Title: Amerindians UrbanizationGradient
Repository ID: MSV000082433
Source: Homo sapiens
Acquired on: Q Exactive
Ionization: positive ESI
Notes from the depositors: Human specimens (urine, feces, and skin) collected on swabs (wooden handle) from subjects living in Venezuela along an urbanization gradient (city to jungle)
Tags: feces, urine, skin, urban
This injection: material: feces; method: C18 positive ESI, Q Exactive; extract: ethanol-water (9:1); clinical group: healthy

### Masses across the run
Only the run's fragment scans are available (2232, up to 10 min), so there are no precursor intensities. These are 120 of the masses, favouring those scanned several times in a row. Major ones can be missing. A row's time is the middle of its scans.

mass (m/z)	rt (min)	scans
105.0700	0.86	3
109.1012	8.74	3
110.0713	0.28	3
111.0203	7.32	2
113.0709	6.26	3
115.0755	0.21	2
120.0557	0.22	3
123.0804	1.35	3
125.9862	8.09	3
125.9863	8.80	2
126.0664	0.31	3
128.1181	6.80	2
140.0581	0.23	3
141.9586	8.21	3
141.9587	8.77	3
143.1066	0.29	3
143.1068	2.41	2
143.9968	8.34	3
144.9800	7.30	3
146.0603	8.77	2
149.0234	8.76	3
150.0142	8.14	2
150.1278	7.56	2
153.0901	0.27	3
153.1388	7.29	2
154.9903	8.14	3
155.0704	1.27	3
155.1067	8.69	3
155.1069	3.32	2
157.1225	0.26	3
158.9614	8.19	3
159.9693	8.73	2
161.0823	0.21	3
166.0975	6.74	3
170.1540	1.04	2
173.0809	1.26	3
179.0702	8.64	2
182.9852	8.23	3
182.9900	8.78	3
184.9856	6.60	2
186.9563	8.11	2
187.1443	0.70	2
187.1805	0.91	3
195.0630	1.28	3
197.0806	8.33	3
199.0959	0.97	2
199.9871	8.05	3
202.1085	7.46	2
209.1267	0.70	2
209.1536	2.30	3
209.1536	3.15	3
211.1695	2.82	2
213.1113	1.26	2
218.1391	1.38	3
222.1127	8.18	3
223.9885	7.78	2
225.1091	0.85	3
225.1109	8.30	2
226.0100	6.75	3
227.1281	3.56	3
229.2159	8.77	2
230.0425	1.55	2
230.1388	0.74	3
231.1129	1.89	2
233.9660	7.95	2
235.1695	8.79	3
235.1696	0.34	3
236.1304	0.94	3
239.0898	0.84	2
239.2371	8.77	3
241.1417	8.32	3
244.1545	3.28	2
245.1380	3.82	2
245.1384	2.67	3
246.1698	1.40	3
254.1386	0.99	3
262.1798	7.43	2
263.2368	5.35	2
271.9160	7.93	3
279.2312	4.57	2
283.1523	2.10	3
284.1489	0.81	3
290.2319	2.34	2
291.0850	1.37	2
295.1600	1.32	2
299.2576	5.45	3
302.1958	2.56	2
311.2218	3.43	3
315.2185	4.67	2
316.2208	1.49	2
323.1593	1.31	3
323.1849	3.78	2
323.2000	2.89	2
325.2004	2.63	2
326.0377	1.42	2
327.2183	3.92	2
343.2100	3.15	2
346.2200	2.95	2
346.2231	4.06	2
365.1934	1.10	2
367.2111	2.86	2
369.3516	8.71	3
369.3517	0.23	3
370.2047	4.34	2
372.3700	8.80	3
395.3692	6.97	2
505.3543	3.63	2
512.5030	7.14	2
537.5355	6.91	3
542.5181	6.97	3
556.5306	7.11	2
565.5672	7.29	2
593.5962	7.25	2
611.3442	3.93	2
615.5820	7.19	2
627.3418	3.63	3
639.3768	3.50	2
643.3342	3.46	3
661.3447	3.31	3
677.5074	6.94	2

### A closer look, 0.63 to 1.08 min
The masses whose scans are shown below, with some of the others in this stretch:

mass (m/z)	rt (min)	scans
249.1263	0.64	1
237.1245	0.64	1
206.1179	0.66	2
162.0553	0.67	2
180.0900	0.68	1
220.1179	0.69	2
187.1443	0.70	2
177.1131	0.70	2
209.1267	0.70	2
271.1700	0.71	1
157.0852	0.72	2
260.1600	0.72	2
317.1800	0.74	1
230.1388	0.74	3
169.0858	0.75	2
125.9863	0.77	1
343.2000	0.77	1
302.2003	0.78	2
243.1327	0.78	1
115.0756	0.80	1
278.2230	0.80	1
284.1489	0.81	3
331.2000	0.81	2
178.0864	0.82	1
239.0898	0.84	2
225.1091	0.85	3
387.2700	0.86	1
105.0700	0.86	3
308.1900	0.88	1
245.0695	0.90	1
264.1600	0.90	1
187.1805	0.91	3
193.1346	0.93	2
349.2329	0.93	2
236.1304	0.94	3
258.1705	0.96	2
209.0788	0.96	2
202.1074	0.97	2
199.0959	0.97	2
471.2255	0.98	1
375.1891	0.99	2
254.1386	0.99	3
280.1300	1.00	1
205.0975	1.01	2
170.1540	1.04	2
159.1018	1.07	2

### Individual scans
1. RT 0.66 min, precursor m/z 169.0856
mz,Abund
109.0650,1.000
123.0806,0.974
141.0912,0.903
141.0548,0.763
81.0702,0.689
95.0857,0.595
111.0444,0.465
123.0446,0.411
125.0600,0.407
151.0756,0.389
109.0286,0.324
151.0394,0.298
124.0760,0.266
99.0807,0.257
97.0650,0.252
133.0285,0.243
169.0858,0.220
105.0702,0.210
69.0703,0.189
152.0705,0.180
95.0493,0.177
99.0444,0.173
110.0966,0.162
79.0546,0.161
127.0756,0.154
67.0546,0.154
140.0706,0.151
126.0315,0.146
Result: C9H13O3+ fits the precursor's mass; [M+H]+ of C9H12O3. Structure not assigned.
Peak assignments: 67.0546 C5H7+; 69.0703 C5H9+; 79.0546 C6H7+ (C3H6O3 lost); 81.0702 C6H9+ (C3H4O3 lost); 95.0493 C6H7O+ (C3H6O2 lost); 95.0857 C7H11+ (C2H2O3 lost); 97.0650 C6H9O+ (C3H4O2 lost); 99.0444 C5H7O2+ (C4H6O lost); 99.0807 C6H11O+ (C3H2O2 lost); 105.0702 C8H9+ (CH2O2 + H2O lost); 109.0286 C6H5O2+ (C3H8O lost); 109.0650 C7H9O+ (C2H4O2 lost); 111.0444 C6H7O2+ (C3H6O lost); 123.0446 C7H7O2+ (C2H6O lost); 123.0806 C8H11O+ (CH2O2 lost); 125.0600 C7H9O2+ (C2H4O lost); 126.0315 C6H6O3+•; 127.0756 C7H11O2+ (C2H2O lost); 141.0548 C7H9O3+ (C2H4 lost); 141.0912 C8H13O2+ (CO lost); 151.0756 C9H11O2+ (H2O lost); 169.0858 precursor

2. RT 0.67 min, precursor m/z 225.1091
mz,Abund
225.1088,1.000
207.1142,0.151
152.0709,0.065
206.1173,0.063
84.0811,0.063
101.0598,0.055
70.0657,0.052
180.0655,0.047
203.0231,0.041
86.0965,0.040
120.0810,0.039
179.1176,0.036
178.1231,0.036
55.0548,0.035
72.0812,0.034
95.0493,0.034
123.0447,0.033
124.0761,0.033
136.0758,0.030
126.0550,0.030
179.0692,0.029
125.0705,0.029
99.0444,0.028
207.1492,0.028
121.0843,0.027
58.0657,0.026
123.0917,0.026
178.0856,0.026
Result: Low-mass fragments fit 123.0917 C7H11N2+, 58.0657 C3H8N+, 55.0548 C4H7+. Formula: undetermined. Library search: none.

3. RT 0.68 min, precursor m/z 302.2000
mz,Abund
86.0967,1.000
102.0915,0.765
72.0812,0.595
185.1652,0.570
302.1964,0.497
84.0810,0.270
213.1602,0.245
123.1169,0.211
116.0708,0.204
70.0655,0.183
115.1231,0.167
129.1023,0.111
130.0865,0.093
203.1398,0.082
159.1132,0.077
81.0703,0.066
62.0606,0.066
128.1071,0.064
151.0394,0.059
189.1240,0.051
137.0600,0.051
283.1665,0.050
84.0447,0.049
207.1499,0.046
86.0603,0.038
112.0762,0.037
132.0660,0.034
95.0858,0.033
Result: Low-mass fragments fit 123.1169 C9H15+, 115.1231 C6H15N2+, 86.0967 C5H12N+, 84.0810 C5H10N+, 81.0703 C6H9+, 72.0812 C4H10N+, 70.0655 C4H8N+, 62.0606 C2H8NO+. Often a marker: 86.0967 (leucine or isoleucine immonium), 84.0810 (lysine or pipecolate immonium), 70.0655 (proline immonium); isomers are possible. Formula: undetermined. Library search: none.

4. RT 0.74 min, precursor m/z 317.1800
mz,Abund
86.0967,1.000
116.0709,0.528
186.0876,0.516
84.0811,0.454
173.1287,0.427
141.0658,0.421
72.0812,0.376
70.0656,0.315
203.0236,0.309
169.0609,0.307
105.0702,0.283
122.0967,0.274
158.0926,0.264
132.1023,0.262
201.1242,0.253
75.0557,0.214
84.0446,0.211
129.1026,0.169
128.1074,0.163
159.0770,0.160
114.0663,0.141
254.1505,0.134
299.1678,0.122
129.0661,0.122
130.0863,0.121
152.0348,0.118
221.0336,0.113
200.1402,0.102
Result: Ion C13H25N4O5+, likely [M+H]+ of C13H24N4O5; structure open. (p = 0.94).
Peak assignments: 70.0656 C4H8N+; 72.0812 C4H10N+; 75.0557 C2H7N2O+; 84.0446 C4H6NO+; 84.0811 C5H10N+; 86.0967 C5H12N+; 105.0702 C8H9+; 114.0663 C4H8N3O+; 116.0709 C5H10NO2+; 122.0967 C8H12N+; 128.1074 C7H14NO+; 129.0661 C5H9N2O2+; 129.1026 C6H13N2O+; 130.0863 C6H12NO2+; 132.1023 C6H14NO2+; 141.0658 C6H9N2O2+; 152.0348 C7H6NO3+; 158.0926 C6H12N3O2+; 159.0770 C6H11N2O3+; 169.0609 C7H9N2O3+; 173.1287 C8H17N2O2+; 186.0876 C7H12N3O3+; 200.1402 C9H18N3O2+; 201.1242 C9H17N2O3+; 254.1505 C12H20N3O3+ (CH5NO2 lost)

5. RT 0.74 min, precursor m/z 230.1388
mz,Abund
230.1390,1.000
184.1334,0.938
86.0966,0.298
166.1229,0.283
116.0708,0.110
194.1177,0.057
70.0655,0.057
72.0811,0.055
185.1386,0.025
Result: Ion C11H20NO4+, likely [M+H]+ of C11H19NO4; structure open. (p = 0.97). Class: Carboxylic acids and derivatives.
Peak assignments: 70.0655 C4H8N+; 72.0811 C4H10N+; 86.0966 C5H12N+; 116.0708 C5H10NO2+; 166.1229 C10H16NO+ (CH2O2 + H2O lost); 184.1334 C10H18NO2+ (CH2O2 lost); 194.1177 C11H16NO2+ (2 H2O lost); 230.1390 precursor

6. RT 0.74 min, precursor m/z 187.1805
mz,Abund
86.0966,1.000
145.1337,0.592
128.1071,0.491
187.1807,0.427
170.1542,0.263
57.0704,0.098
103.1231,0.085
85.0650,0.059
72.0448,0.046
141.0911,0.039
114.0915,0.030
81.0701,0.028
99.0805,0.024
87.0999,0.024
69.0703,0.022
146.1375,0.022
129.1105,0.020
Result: The ion is C10H23N2O+. (p = 1.00).
Peak assignments: 57.0704 C4H9+; 72.0448 C3H6NO+; 85.0650 C5H9O+; 86.0966 C5H12N+; 103.1231 C5H15N2+ (C5H8O lost); 128.1071 C7H14NO+ (C3H9N lost); 145.1337 C7H17N2O+ (C3H6 lost); 170.1542 C10H20NO+ (NH3 lost); 187.1807 precursor

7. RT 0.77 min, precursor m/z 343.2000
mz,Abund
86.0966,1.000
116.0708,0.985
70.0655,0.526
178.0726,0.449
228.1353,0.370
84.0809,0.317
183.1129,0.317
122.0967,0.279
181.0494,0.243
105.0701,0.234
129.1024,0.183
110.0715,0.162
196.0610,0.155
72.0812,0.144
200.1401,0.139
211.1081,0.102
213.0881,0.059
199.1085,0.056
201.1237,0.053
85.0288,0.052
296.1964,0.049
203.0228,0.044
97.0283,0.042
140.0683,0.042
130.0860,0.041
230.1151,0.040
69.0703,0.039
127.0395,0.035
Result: Ion C15H27N4O5+, likely [M+H]+ of C15H26N4O5; structure open. (p = 0.95).
Peak assignments: 70.0655 C4H8N+; 72.0812 C4H10N+; 84.0809 C5H10N+; 85.0288 C4H5O2+; 86.0966 C5H12N+; 97.0283 C5H5O2+; 105.0701 C8H9+; 110.0715 C5H8N3+; 116.0708 C5H10NO2+; 122.0967 C8H12N+; 129.1024 C6H13N2O+; 130.0860 C6H12NO2+; 181.0494 C9H9O4+; 183.1129 C9H15N2O2+; 196.0610 C9H10NO4+; 199.1085 C9H15N2O3+; 200.1401 C9H18N3O2+; 201.1237 C9H17N2O3+; 211.1081 C10H15N2O3+; 213.0881 C9H13N2O4+; 228.1353 C10H18N3O3+
Structure candidates for C15H26N4O5 [M+H]+, most likely first: Leu-Asn-Pro, CC(C)CC(N)C(=O)NC(CC(N)=O)C(=O)N1CCCC1C(=O)O, p=48%; Ile-Asn-Pro, CCC(C)C(N)C(=O)NC(CC(N)=O)C(=O)N1CCCC1C(=O)O, p=3%; none of these, p=49%

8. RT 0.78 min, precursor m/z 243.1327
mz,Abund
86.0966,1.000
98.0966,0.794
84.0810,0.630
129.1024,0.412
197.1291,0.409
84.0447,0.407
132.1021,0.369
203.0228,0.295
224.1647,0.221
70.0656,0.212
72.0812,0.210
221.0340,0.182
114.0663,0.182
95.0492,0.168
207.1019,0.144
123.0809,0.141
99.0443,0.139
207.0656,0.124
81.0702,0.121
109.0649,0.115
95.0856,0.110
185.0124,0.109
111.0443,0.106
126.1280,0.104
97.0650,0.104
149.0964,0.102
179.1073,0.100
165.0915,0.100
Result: Tentative composition C11H19N2O4+. (p = 0.55). Class: Carboxylic acids and derivatives.
Peak assignments: 70.0656 C4H8N+; 72.0812 C4H10N+; 81.0702 C6H9+; 84.0447 C4H6NO+; 84.0810 C5H10N+; 86.0966 C5H12N+; 95.0492 C6H7O+; 95.0856 C7H11+; 97.0650 C6H9O+; 98.0966 C6H12N+; 99.0443 C5H7O2+; 109.0649 C7H9O+; 111.0443 C6H7O2+; 123.0809 C8H11O+; 126.1280 C8H16N+; 129.1024 C6H13N2O+; 132.1021 C6H14NO2+; 149.0964 C10H13O+ (CH6N2O3 lost); 165.0915 C10H13O2+ (CH6N2O2 lost); 197.1291 C10H17N2O2+ (CH2O2 lost)

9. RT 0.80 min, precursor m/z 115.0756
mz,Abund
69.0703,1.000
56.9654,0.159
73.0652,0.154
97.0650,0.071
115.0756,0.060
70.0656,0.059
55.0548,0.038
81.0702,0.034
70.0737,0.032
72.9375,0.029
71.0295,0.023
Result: Ion C6H11O2+, likely [M+H]+ of C6H10O2; structure open. (p = 0.97). Class: Lactones.
Peak assignments: 69.0703 C5H9+ (CH2O2 lost); 73.0652 C4H9O+ (C2H2O lost); 97.0650 C6H9O+ (H2O lost); 115.0756 precursor
Structure candidates for C6H10O2 [M+H]+, most likely first: Caprolactone, O=C1CCCCCO1, p=27%; 5-Hexanolide, CC1CCCC(=O)O1, p=5%; Gamma-Caprolactone, CCC1CCC(=O)O1, p=4%; none of these, p=64%

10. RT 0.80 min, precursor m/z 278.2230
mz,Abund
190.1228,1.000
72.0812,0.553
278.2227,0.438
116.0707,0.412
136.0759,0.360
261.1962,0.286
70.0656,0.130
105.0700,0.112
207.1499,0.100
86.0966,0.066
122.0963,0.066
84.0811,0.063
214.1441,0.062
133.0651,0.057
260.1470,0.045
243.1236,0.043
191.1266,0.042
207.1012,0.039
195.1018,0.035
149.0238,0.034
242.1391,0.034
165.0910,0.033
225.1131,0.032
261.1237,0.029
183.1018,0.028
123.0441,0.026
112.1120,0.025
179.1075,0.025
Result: Ion C16H28N3O+, likely [M+H]+ of C16H27N3O; structure open. (p = 0.91).
Peak assignments: 70.0656 C4H8N+; 72.0812 C4H10N+; 84.0811 C5H10N+; 86.0966 C5H12N+; 105.0700 C8H9+; 122.0963 C8H12N+; 133.0651 C9H9O+; 136.0759 C8H10NO+; 190.1228 C12H16NO+ (C4H12N2 lost); 207.1499 C12H19N2O+ (C4H9N lost); 261.1962 C16H25N2O+ (NH3 lost); 278.2227 precursor
Structure candidates for C16H27N3O [M+H]+, most likely first: NCCCCNCCCNC(=O)CCc1ccccc1 (in silico), p=14%; CCc1ccc(C(=O)NCCCNCCCCN)cc1 (in silico), p=5%; NCCCNCCCCNC(=O)CCc1ccccc1 (in silico), p=3%; none of these, p=78%

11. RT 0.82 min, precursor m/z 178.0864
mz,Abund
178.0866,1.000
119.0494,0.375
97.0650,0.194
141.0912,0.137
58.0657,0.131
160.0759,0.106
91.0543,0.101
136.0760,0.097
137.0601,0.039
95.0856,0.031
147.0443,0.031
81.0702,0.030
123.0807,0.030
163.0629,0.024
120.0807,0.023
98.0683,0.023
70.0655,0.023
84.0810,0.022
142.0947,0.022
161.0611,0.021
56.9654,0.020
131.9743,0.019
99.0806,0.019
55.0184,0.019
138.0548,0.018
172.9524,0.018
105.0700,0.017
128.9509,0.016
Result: The ion is C10H12NO2+. (p = 0.99).
Peak assignments: 55.0184 C3H3O+; 58.0657 C3H8N+; 70.0655 C4H8N+; 81.0702 C6H9+ (C4H3NO2 lost); 91.0543 C7H7+ (C3H5NO2 lost); 95.0856 C7H11+ (C3HNO2 lost); 97.0650 C6H9O+ (C4H3NO lost); 105.0700 C8H9+ (C2H3NO2 lost); 119.0494 C8H7O+ (C2H5NO lost); 120.0807 C8H10N+ (C2H2O2 lost); 123.0807 C8H11O+ (C2HNO lost); 136.0760 C8H10NO+ (C2H2O lost); 137.0601 C8H9O2+ (C2H3N lost); 138.0548 C7H8NO2+ (C3H4 lost); 147.0443 C9H7O2+ (CH5N lost); 160.0759 C10H10NO+ (H2O lost); 178.0866 precursor
Structure candidates for C10H13NO3 [M+H-H2O]+, most likely first: N-Acetyldopamine, CC(=O)NCCc1ccc(O)c(O)c1, p=19%; none of these, p=81%

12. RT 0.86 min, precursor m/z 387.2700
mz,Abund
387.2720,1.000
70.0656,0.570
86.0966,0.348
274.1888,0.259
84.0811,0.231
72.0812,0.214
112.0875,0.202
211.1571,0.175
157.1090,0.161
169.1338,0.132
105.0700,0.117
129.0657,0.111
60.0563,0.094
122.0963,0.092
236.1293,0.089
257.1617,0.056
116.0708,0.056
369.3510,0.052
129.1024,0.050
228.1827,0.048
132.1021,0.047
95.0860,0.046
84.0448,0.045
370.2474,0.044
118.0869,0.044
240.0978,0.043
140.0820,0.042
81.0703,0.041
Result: Ion C17H35N6O4+, likely [M+H]+ of C17H34N6O4; structure open. (p = 0.89). Class: Polypeptides. A better scan would help confirm this.
Peak assignments: 70.0656 C4H8N+; 72.0812 C4H10N+; 81.0703 C6H9+; 84.0448 C4H6NO+; 84.0811 C5H10N+; 86.0966 C5H12N+; 95.0860 C7H11+; 105.0700 C8H9+; 112.0875 C5H10N3+; 116.0708 C5H10NO2+; 118.0869 C5H12NO2+; 122.0963 C8H12N+; 129.0657 C5H9N2O2+; 129.1024 C6H13N2O+; 132.1021 C6H14NO2+; 140.0820 C6H10N3O+; 157.1090 C6H13N4O+; 169.1338 C9H17N2O+; 228.1827 C10H22N5O+; 257.1617 C11H21N4O3+; 274.1888 C11H24N5O3+; 370.2474 C17H32N5O4+ (NH3 lost); 387.2720 precursor
Structure candidates for C17H34N6O4 [M+H]+, most likely first: Arg-Val-Ile, CCC(C)C(NC(=O)C(NC(=O)C(N)CCCN=C(N)N)C(C)C)C(=O)O, p=13%; Arg-Val-Leu, CC(C)CC(NC(=O)C(NC(=O)C(N)CCCN=C(N)N)C(C)C)C(=O)O, p=8%; none of these, p=79%

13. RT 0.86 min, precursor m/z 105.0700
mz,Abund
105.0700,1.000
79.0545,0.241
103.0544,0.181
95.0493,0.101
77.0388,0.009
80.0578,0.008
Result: The ion is C8H9+. Possibly formed in the source.

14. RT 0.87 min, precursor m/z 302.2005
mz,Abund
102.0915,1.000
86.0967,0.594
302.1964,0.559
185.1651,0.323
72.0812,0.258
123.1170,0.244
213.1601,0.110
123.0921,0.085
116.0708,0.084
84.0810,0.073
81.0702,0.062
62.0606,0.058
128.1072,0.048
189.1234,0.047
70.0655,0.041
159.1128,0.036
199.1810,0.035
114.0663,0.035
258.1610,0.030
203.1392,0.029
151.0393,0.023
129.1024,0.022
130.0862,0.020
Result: Low-mass fragments fit 123.1170 C9H15+, 123.0921 C7H11N2+, 86.0967 C5H12N+, 84.0810 C5H10N+, 81.0702 C6H9+, 72.0812 C4H10N+, 62.0606 C2H8NO+. Often a marker: 86.0967 (leucine or isoleucine immonium); isomers are possible. Formula: undetermined. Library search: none.

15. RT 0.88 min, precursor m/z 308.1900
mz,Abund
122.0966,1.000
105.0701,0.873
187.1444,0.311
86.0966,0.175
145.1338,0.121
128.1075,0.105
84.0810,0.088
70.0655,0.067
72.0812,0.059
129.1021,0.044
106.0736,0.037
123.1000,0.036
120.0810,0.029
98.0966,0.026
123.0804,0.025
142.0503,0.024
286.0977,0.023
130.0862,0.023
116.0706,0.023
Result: Low-mass fragments fit 122.0966 C8H12N+, 105.0701 C8H9+, 86.0966 C5H12N+, 84.0810 C5H10N+, 72.0812 C4H10N+, 70.0655 C4H8N+. Often a marker: 86.0966 (leucine or isoleucine immonium); isomers are possible. Formula: undetermined. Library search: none.

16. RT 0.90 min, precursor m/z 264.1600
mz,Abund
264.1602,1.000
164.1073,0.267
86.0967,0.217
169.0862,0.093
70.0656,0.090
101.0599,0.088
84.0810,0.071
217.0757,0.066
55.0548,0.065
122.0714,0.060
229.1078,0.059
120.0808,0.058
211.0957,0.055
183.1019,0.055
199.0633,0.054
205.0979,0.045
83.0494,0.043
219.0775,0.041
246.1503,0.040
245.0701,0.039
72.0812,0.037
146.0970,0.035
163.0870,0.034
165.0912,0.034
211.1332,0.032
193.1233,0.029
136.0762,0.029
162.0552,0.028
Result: Ion C15H22NO3+, likely [M+H]+ of C15H21NO3; structure open. (p = 0.82).
Peak assignments: 55.0548 C4H7+; 70.0656 C4H8N+; 72.0812 C4H10N+; 83.0494 C5H7O+; 84.0810 C5H10N+; 86.0967 C5H12N+; 101.0599 C5H9O2+; 120.0808 C8H10N+; 136.0762 C8H10NO+; 146.0970 C10H12N+; 162.0552 C9H8NO2+; 164.1073 C10H14NO+; 165.0912 C10H13O2+ (C5H9NO lost); 169.0862 C9H13O3+ (C6H9N lost); 183.1019 C10H15O3+ (C5H7N lost); 193.1233 C12H17O2+ (C3H5NO lost); 211.1332 C12H19O3+ (C3H3N lost); 246.1503 C15H20NO2+ (H2O lost); 264.1602 precursor

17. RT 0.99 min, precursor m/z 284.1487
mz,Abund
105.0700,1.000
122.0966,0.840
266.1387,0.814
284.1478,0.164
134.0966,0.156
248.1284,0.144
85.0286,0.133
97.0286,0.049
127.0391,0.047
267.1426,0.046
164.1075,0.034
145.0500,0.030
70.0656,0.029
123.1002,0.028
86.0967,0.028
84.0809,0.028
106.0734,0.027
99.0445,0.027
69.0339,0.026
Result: Ion C14H22NO5+, likely [M+H]+ of C14H21NO5; structure open. (p = 0.99).
Peak assignments: 85.0286 C4H5O2+; 97.0286 C5H5O2+; 105.0700 C8H9+; 122.0966 C8H12N+; 127.0391 C6H7O3+; 134.0966 C9H12N+; 248.1284 C14H18NO3+ (2 H2O lost); 266.1387 C14H20NO4+ (H2O lost); 284.1478 precursor
Structure candidates for C14H21NO5 [M+H]+, most likely first: OCC1OC(NCCc2ccccc2)C(O)C(O)C1O (in silico), p=16%; none of these, p=84%

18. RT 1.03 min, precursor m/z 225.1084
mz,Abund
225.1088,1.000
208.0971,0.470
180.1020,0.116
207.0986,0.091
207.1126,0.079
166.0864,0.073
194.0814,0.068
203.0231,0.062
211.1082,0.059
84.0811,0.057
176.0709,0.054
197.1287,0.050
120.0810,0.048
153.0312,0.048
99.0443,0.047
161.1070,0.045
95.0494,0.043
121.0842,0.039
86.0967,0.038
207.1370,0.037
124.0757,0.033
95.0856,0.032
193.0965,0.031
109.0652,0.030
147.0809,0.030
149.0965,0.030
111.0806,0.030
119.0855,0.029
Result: Losses from the precursor: H2O to 207.0986. Low-mass fragments fit 95.0856 C7H11+. Formula: undetermined. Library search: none.

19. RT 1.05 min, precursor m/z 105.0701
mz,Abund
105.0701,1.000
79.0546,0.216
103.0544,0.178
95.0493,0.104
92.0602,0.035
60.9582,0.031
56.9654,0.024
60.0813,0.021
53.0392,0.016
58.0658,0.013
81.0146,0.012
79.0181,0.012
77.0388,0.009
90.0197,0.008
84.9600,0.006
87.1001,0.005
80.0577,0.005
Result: The ion is C8H9+. A better scan would help confirm this.

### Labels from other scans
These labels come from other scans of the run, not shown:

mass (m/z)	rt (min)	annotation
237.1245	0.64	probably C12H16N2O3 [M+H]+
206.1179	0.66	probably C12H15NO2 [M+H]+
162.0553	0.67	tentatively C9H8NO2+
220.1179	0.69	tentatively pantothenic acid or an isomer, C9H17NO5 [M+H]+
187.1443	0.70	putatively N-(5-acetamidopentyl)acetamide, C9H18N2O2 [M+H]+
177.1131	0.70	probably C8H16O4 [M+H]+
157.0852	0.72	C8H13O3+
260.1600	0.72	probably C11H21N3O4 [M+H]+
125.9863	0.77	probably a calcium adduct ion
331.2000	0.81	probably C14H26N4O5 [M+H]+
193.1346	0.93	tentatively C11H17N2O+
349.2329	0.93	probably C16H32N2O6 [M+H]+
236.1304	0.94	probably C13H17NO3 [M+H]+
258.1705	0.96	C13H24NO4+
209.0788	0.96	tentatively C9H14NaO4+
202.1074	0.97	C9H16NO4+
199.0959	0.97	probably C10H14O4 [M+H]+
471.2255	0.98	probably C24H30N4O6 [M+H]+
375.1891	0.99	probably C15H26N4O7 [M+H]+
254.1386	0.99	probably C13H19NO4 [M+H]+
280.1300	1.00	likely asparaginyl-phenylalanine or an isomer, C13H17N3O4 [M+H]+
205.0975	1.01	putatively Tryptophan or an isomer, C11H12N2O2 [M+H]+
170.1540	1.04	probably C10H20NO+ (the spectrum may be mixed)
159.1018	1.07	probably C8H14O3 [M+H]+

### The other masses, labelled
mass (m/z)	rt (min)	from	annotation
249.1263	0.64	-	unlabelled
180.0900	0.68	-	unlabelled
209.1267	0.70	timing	probably [M+Na]+ of the molecule that gives 187.1443 (putatively N-(5-acetamidopentyl)acetamide)
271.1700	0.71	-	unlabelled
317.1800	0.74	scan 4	probably C13H24N4O5 [M+H]+
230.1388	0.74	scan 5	probably C11H19NO4 [M+H]+
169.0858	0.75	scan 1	probably C9H12O3 [M+H]+
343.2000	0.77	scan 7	probably C15H26N4O5 [M+H]+
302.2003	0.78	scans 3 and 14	unlabelled
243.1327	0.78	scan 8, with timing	probably [M+H-NH3]+ of the molecule that gives 260.1600 (C11H21N3O4)
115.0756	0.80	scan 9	probably C6H10O2 [M+H]+
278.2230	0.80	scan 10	probably C16H27N3O [M+H]+
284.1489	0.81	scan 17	probably C14H21NO5 [M+H]+
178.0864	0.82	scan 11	C10H12NO2+
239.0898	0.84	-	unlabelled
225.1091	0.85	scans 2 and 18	unlabelled
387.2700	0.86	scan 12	probably C17H34N6O4 [M+H]+
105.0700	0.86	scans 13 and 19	probably C8H9+
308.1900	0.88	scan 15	unlabelled
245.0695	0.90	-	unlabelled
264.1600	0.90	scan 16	probably C15H21NO3 [M+H]+
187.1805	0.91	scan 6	C10H23N2O+

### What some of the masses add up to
- At 0.70 min, 2 masses probably come from one molecule, putatively N-(5-acetamidopentyl)acetamide (C9H18N2O2): 187.1443 [M+H]+ and 209.1267 [M+Na]+.
- At 0.72 min, 2 masses probably come from one molecule, C11H21N3O4: 260.1600 [M+H]+ and 243.1327 [M+H-NH3]+.